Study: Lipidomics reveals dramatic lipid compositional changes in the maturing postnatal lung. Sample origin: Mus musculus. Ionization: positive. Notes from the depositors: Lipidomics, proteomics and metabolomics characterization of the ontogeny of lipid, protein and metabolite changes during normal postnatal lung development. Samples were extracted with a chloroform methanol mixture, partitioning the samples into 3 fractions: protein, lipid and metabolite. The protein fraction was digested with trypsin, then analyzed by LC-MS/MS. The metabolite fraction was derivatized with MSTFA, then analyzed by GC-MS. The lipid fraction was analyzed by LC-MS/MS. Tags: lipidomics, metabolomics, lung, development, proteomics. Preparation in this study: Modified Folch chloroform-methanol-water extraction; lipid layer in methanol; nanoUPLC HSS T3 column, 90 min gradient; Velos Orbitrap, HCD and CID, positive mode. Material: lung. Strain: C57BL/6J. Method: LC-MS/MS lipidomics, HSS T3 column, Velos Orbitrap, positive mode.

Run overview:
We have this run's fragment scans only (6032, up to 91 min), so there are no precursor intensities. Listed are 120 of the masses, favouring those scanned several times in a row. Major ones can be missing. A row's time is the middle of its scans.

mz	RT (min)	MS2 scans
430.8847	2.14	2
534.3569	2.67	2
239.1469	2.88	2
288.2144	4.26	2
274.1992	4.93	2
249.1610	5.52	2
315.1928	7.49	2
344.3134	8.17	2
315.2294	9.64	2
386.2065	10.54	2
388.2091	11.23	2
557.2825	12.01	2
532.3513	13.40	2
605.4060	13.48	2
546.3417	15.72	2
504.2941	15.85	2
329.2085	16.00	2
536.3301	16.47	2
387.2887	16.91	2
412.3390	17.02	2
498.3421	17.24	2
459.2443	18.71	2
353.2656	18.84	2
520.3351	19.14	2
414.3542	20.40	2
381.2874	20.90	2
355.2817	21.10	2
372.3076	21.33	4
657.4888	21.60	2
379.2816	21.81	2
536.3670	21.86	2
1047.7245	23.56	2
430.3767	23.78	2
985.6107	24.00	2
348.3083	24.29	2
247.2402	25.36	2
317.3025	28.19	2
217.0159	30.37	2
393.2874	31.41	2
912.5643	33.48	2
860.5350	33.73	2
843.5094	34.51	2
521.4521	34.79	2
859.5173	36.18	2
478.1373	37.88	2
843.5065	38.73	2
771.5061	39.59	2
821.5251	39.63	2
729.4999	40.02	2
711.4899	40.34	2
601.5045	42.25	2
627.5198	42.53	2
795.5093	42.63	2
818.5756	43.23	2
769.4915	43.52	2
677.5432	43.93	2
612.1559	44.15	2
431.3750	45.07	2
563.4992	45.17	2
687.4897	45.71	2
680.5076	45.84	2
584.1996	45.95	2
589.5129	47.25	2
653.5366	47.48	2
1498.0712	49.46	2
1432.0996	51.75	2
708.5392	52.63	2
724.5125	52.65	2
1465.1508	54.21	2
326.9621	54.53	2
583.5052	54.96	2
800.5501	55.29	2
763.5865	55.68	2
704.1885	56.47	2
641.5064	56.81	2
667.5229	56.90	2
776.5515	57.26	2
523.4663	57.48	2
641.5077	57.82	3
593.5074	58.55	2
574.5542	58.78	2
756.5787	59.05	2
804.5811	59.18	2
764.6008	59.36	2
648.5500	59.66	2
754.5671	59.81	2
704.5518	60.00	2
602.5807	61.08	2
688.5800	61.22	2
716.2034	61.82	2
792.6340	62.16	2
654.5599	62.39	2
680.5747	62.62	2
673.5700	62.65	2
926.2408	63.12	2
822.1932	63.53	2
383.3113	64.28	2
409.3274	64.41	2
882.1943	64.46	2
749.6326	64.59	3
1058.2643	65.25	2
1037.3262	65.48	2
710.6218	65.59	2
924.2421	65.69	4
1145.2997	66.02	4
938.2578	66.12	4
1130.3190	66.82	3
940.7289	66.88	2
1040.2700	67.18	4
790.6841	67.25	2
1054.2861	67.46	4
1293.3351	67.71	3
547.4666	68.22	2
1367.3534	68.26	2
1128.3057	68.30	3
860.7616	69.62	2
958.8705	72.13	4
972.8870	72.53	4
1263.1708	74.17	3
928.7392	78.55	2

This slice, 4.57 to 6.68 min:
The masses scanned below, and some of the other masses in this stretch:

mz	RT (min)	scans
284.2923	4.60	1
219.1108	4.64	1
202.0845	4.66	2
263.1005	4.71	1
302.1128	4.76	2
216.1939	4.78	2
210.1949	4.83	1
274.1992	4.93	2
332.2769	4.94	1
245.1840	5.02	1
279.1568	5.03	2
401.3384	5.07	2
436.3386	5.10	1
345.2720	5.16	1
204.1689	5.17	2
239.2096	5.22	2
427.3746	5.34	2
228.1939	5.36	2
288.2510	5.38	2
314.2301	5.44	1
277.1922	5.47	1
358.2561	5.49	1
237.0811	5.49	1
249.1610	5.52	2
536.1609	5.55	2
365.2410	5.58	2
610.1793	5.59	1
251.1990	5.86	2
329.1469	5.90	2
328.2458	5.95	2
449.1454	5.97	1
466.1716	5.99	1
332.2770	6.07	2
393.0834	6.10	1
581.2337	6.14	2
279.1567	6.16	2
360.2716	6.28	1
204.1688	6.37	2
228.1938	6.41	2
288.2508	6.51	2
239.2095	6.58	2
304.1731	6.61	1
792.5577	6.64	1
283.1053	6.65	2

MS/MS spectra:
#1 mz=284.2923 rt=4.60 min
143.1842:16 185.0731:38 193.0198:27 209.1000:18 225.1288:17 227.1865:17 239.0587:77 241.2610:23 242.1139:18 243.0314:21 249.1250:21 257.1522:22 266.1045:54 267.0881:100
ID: Tentative composition C18H38NO+. Some main peaks are unassigned, so the spectrum may be mixed.

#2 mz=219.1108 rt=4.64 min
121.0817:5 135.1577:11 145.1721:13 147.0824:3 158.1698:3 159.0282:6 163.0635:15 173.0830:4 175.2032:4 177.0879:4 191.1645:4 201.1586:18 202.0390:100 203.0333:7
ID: Tentative composition C12H15N2O2+. Some main peaks are unassigned, so the spectrum may be mixed.

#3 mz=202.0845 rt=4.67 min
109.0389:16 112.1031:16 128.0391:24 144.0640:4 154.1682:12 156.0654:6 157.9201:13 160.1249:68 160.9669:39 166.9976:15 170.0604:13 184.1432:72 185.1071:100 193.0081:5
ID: The ion is C12H12NO2+. This scan alone may not settle the call. Some main peaks are unassigned, so the spectrum may be mixed.

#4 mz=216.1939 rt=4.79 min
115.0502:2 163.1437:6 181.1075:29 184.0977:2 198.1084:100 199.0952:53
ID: Tentative composition C12H26NO2+. Some main peaks are unassigned, so the spectrum may be mixed.

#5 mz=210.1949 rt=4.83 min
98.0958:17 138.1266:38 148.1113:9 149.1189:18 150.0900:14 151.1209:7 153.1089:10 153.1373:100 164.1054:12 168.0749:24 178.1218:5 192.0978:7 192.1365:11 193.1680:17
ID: Tentative composition C12H24N3+.
Peak assignments:
  193.1680 C12H21N2+ (loss of NH3)
  153.1373 C9H17N2+ (loss of C3H7N)
  149.1189 C10H15N+•
  138.1266 C9H16N+ (loss of C3H8N2)
  98.0958 C6H12N+

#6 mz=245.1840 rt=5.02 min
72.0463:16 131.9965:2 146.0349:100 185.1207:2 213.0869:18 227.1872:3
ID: The ion is C12H25N2O3+. This scan alone may not settle the call. Some main peaks are unassigned, so the spectrum may be mixed.

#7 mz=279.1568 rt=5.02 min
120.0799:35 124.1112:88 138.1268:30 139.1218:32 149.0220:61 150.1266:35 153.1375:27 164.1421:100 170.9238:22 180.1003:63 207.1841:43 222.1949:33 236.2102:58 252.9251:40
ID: Low-mass fragments fit 153.1375 C9H17N2+, 150.1266 C10H16N+, 139.1218 C8H15N2+, 138.1268 C9H16N+, 124.1112 C8H14N+, 120.0799 C8H10N+. Often a marker: 120.0799 (phenylalanine immonium); isomers are possible.

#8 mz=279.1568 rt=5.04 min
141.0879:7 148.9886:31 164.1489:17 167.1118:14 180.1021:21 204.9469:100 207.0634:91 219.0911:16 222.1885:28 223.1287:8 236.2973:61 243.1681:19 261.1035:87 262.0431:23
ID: Tentative composition C16H23O4+. Some main peaks are unassigned, so the spectrum may be mixed.

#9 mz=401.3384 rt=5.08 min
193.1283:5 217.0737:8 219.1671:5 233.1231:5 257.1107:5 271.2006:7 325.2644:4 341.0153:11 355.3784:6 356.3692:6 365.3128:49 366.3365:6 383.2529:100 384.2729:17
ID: The ion is C27H45O2+. This scan alone may not settle the call. Some main peaks are unassigned, so the spectrum may be mixed.

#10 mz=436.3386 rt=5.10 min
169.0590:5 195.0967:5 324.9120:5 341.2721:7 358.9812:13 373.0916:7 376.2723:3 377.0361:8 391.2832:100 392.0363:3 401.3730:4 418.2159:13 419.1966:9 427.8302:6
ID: Tentative composition C26H46NO4+.
Peak assignments:
  391.2832 C24H39O4+ (loss of C2H7N)

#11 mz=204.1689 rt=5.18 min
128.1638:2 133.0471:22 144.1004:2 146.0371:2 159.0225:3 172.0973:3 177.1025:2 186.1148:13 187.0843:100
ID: The ion is C9H22N3O2+. This scan alone may not settle the call. Some main peaks are unassigned, so the spectrum may be mixed.

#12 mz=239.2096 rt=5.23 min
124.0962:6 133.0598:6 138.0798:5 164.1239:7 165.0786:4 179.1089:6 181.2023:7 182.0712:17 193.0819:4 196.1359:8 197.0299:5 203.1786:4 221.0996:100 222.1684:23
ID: The ion is C14H27N2O+. This scan alone may not settle the call. Some main peaks are unassigned, so the spectrum may be mixed.

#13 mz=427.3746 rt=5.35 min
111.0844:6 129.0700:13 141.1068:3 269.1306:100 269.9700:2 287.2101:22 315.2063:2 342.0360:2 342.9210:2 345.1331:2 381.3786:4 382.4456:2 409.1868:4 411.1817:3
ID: The ion is C26H51O4+. This scan alone may not settle the call. Some main peaks are unassigned, so the spectrum may be mixed.

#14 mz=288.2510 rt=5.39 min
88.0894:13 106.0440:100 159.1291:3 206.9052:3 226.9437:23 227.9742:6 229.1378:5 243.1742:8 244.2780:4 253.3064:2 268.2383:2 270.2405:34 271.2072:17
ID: Tentative composition C16H34NO3+. Some main peaks are unassigned, so the spectrum may be mixed.

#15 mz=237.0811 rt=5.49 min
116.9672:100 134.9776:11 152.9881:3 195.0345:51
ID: Likely inorganic or metal-containing ion.

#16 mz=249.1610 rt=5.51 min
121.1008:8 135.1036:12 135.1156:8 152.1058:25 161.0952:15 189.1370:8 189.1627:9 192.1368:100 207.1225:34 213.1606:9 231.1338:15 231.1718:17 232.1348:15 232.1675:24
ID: Mass differences fit NH3 to 232.1348. Low-mass fragments fit 135.1156 C10H15+, 121.1008 C9H13+.

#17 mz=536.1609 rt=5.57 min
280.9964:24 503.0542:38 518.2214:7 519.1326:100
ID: Likely siloxane background ion. This scan alone may not settle the call.

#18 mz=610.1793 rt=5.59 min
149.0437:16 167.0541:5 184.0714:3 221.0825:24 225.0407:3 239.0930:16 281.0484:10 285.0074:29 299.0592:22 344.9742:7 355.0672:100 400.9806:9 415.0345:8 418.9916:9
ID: Likely siloxane background ion.

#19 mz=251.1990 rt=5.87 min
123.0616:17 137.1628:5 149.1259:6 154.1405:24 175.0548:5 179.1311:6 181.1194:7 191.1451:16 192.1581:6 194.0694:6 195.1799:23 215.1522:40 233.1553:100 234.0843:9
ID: The ion is C16H27O2+. This scan alone may not settle the call. Some main peaks are unassigned, so the spectrum may be mixed.

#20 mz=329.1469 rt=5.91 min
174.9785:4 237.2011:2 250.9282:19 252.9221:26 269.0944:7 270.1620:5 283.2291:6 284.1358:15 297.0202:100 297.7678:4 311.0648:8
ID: The ion is C18H21N2O4+. This scan alone may not settle the call. Some main peaks are unassigned, so the spectrum may be mixed.

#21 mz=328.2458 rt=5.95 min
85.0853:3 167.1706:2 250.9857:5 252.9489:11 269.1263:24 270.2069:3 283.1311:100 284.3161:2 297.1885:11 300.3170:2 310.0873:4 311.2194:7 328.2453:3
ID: The ion is C18H34NO4+. This scan alone may not settle the call. Some main peaks are unassigned, so the spectrum may be mixed.

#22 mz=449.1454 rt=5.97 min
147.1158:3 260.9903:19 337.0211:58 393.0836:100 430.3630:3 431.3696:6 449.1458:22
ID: Formula candidates: C20H25N4O6S+, score 0.27. Mass differences fit C4H8 to 393.0836.

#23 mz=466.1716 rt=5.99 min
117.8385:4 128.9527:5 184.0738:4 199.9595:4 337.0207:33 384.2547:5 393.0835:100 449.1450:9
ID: No annotation.

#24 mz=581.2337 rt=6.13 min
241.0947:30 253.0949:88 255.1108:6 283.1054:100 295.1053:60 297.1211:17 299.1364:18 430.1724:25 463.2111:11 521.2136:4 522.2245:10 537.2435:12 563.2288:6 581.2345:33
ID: C33H33N4O6+; most likely C33H32N4O6 as [M+H]+. No structure assigned.
Peak assignments:
  581.2345 precursor
  430.1724 C25H24N3O4+
  299.1364 C17H19N2O3+
  297.1211 C17H17N2O3+
  295.1053 C17H15N2O3+
  283.1054 C16H15N2O3+
  255.1108 C15H15N2O2+
  253.0949 C15H13N2O2+
  241.0947 C14H13N2O2+
Structure candidates for C33H32N4O6 [M+H]+, most likely first:
  7% C#CC1=C(C)C(=O)NC1=Cc1[nH]c(C=C2N=C(C=C3NC(=O)C(C=C)=C3C)C(C)=C2CCC(=O)O)c(CCC(=O)O)c1C (in silico)
  3% C=CC1=C(C)C(=Cc2[nH]c(C=C3NC(=O)C(C=CC(=O)O)=C3C)c(C)c2C=C)N=C1C=C1NC(=O)C(CCC(=O)O)=C1C (in silico)
  90% not listed

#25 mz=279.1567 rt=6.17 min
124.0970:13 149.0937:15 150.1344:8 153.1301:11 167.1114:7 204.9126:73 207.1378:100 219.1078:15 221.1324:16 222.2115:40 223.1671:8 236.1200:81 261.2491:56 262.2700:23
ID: Tentative composition C16H23O4+. Some main peaks are unassigned, so the spectrum may be mixed.

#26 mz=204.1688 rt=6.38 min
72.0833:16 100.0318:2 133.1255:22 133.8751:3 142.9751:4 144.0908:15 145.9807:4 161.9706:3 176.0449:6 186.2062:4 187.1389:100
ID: The ion is C9H22N3O2+. This scan alone may not settle the call.

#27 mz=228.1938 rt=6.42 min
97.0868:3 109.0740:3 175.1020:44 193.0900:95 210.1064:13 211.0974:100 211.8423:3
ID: Tentative composition C13H26NO2+. This scan alone may not settle the call. Some main peaks are unassigned, so the spectrum may be mixed.

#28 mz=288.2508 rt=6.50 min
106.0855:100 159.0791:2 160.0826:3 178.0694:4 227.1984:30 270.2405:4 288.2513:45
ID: Likely Lauryl diethanolamide, CCCCCCCCCCCC(=O)N(CCO)CCO or a close isomer (C16H33NO3, [M+H]+).
Peak assignments:
  288.2513 precursor
  270.2405 C16H32NO2+ (loss of H2O)
  227.1984 C14H27O2+ (loss of C2H7NO)
  106.0855 C4H12NO2+
Structure candidates for C16H33NO3 [M+H]+, most likely first:
  43% Lauryl diethanolamide, CCCCCCCCCCCC(=O)N(CCO)CCO
  57% not listed

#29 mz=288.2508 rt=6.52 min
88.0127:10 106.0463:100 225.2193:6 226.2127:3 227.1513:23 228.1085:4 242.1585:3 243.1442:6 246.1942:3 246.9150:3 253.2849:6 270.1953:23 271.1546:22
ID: Tentative composition C16H34NO3+. Some main peaks are unassigned, so the spectrum may be mixed.

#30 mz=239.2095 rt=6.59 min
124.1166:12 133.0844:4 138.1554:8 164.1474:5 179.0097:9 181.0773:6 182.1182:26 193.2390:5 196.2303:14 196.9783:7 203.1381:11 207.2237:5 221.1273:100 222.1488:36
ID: The ion is C14H27N2O+. This scan alone may not settle the call. Some main peaks are unassigned, so the spectrum may be mixed.

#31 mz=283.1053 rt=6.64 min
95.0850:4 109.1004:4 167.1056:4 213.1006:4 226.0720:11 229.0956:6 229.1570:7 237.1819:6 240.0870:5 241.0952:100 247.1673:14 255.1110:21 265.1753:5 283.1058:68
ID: Tentative composition C16H15N2O3+. The call may need more than this one scan.
Peak assignments:
  283.1058 precursor
  255.1110 C15H15N2O2+ (loss of CO)
  241.0952 C14H13N2O2+ (loss of C2H2O)
  229.0956 C13H13N2O2+ (loss of C3H2O)
  226.0720 C13H10N2O2+•
  213.1006 C13H13N2O+ (loss of C3H2O2)

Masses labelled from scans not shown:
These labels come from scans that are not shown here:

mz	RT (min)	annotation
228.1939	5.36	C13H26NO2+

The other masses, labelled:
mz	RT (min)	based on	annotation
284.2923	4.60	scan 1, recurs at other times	tentatively C18H38NO+ (the spectrum may be mixed) (perhaps background, or a peak's tail)
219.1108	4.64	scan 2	tentatively C12H15N2O2+ (the spectrum may be mixed)
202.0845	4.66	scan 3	probably C12H12NO2+ (the spectrum may be mixed)
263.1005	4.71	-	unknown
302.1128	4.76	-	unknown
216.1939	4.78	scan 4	tentatively C12H26NO2+ (the spectrum may be mixed)
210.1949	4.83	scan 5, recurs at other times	tentatively C12H24N3+ (perhaps background, or a peak's tail)
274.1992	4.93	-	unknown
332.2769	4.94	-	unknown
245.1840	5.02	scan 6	probably C12H25N2O3+ (the spectrum may be mixed)
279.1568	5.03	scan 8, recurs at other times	tentatively C16H23O4+ (the spectrum may be mixed) (perhaps background, or a peak's tail)
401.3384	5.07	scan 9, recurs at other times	probably C27H45O2+ (the spectrum may be mixed) (perhaps background, or a peak's tail)
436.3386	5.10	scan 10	tentatively C26H46NO4+
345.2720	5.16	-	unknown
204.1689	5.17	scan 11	probably C9H22N3O2+ (the spectrum may be mixed)
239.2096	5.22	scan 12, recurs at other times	probably C14H27N2O+ (the spectrum may be mixed) (perhaps background, or a peak's tail)
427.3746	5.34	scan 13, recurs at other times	probably C26H51O4+ (the spectrum may be mixed) (perhaps background, or a peak's tail)
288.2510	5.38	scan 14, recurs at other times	tentatively C16H34NO3+ (the spectrum may be mixed) (perhaps background, or a peak's tail)
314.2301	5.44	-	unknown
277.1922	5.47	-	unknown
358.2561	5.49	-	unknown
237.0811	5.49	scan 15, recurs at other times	probably an inorganic or metal-containing ion (perhaps background, or a peak's tail)
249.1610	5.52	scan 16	unknown
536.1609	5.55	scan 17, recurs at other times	probably a siloxane background ion (perhaps background, or a peak's tail)
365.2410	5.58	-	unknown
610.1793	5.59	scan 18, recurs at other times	probably a siloxane background ion (perhaps background, or a peak's tail)
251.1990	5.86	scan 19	probably C16H27O2+ (the spectrum may be mixed)
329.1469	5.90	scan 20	probably C18H21N2O4+ (the spectrum may be mixed)
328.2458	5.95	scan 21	probably C18H34NO4+ (the spectrum may be mixed)
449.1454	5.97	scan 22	unknown
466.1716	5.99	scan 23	unknown
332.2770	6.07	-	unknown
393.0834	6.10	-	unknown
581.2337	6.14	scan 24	probably C33H32N4O6 [M+H]+
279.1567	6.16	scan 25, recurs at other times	tentatively C16H23O4+ (the spectrum may be mixed) (perhaps background, or a peak's tail)
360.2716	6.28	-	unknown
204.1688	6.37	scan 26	probably C9H22N3O2+
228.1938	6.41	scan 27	tentatively C13H26NO2+ (the spectrum may be mixed)
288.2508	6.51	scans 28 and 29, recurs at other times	likely Lauryl diethanolamide or an isomer, C16H33NO3 [M+H]+, usually a lab contaminant (perhaps background, or a peak's tail)
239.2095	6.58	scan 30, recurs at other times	probably C14H27N2O+ (the spectrum may be mixed) (perhaps background, or a peak's tail)
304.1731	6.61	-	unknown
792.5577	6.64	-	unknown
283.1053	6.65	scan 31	tentatively C16H15N2O3+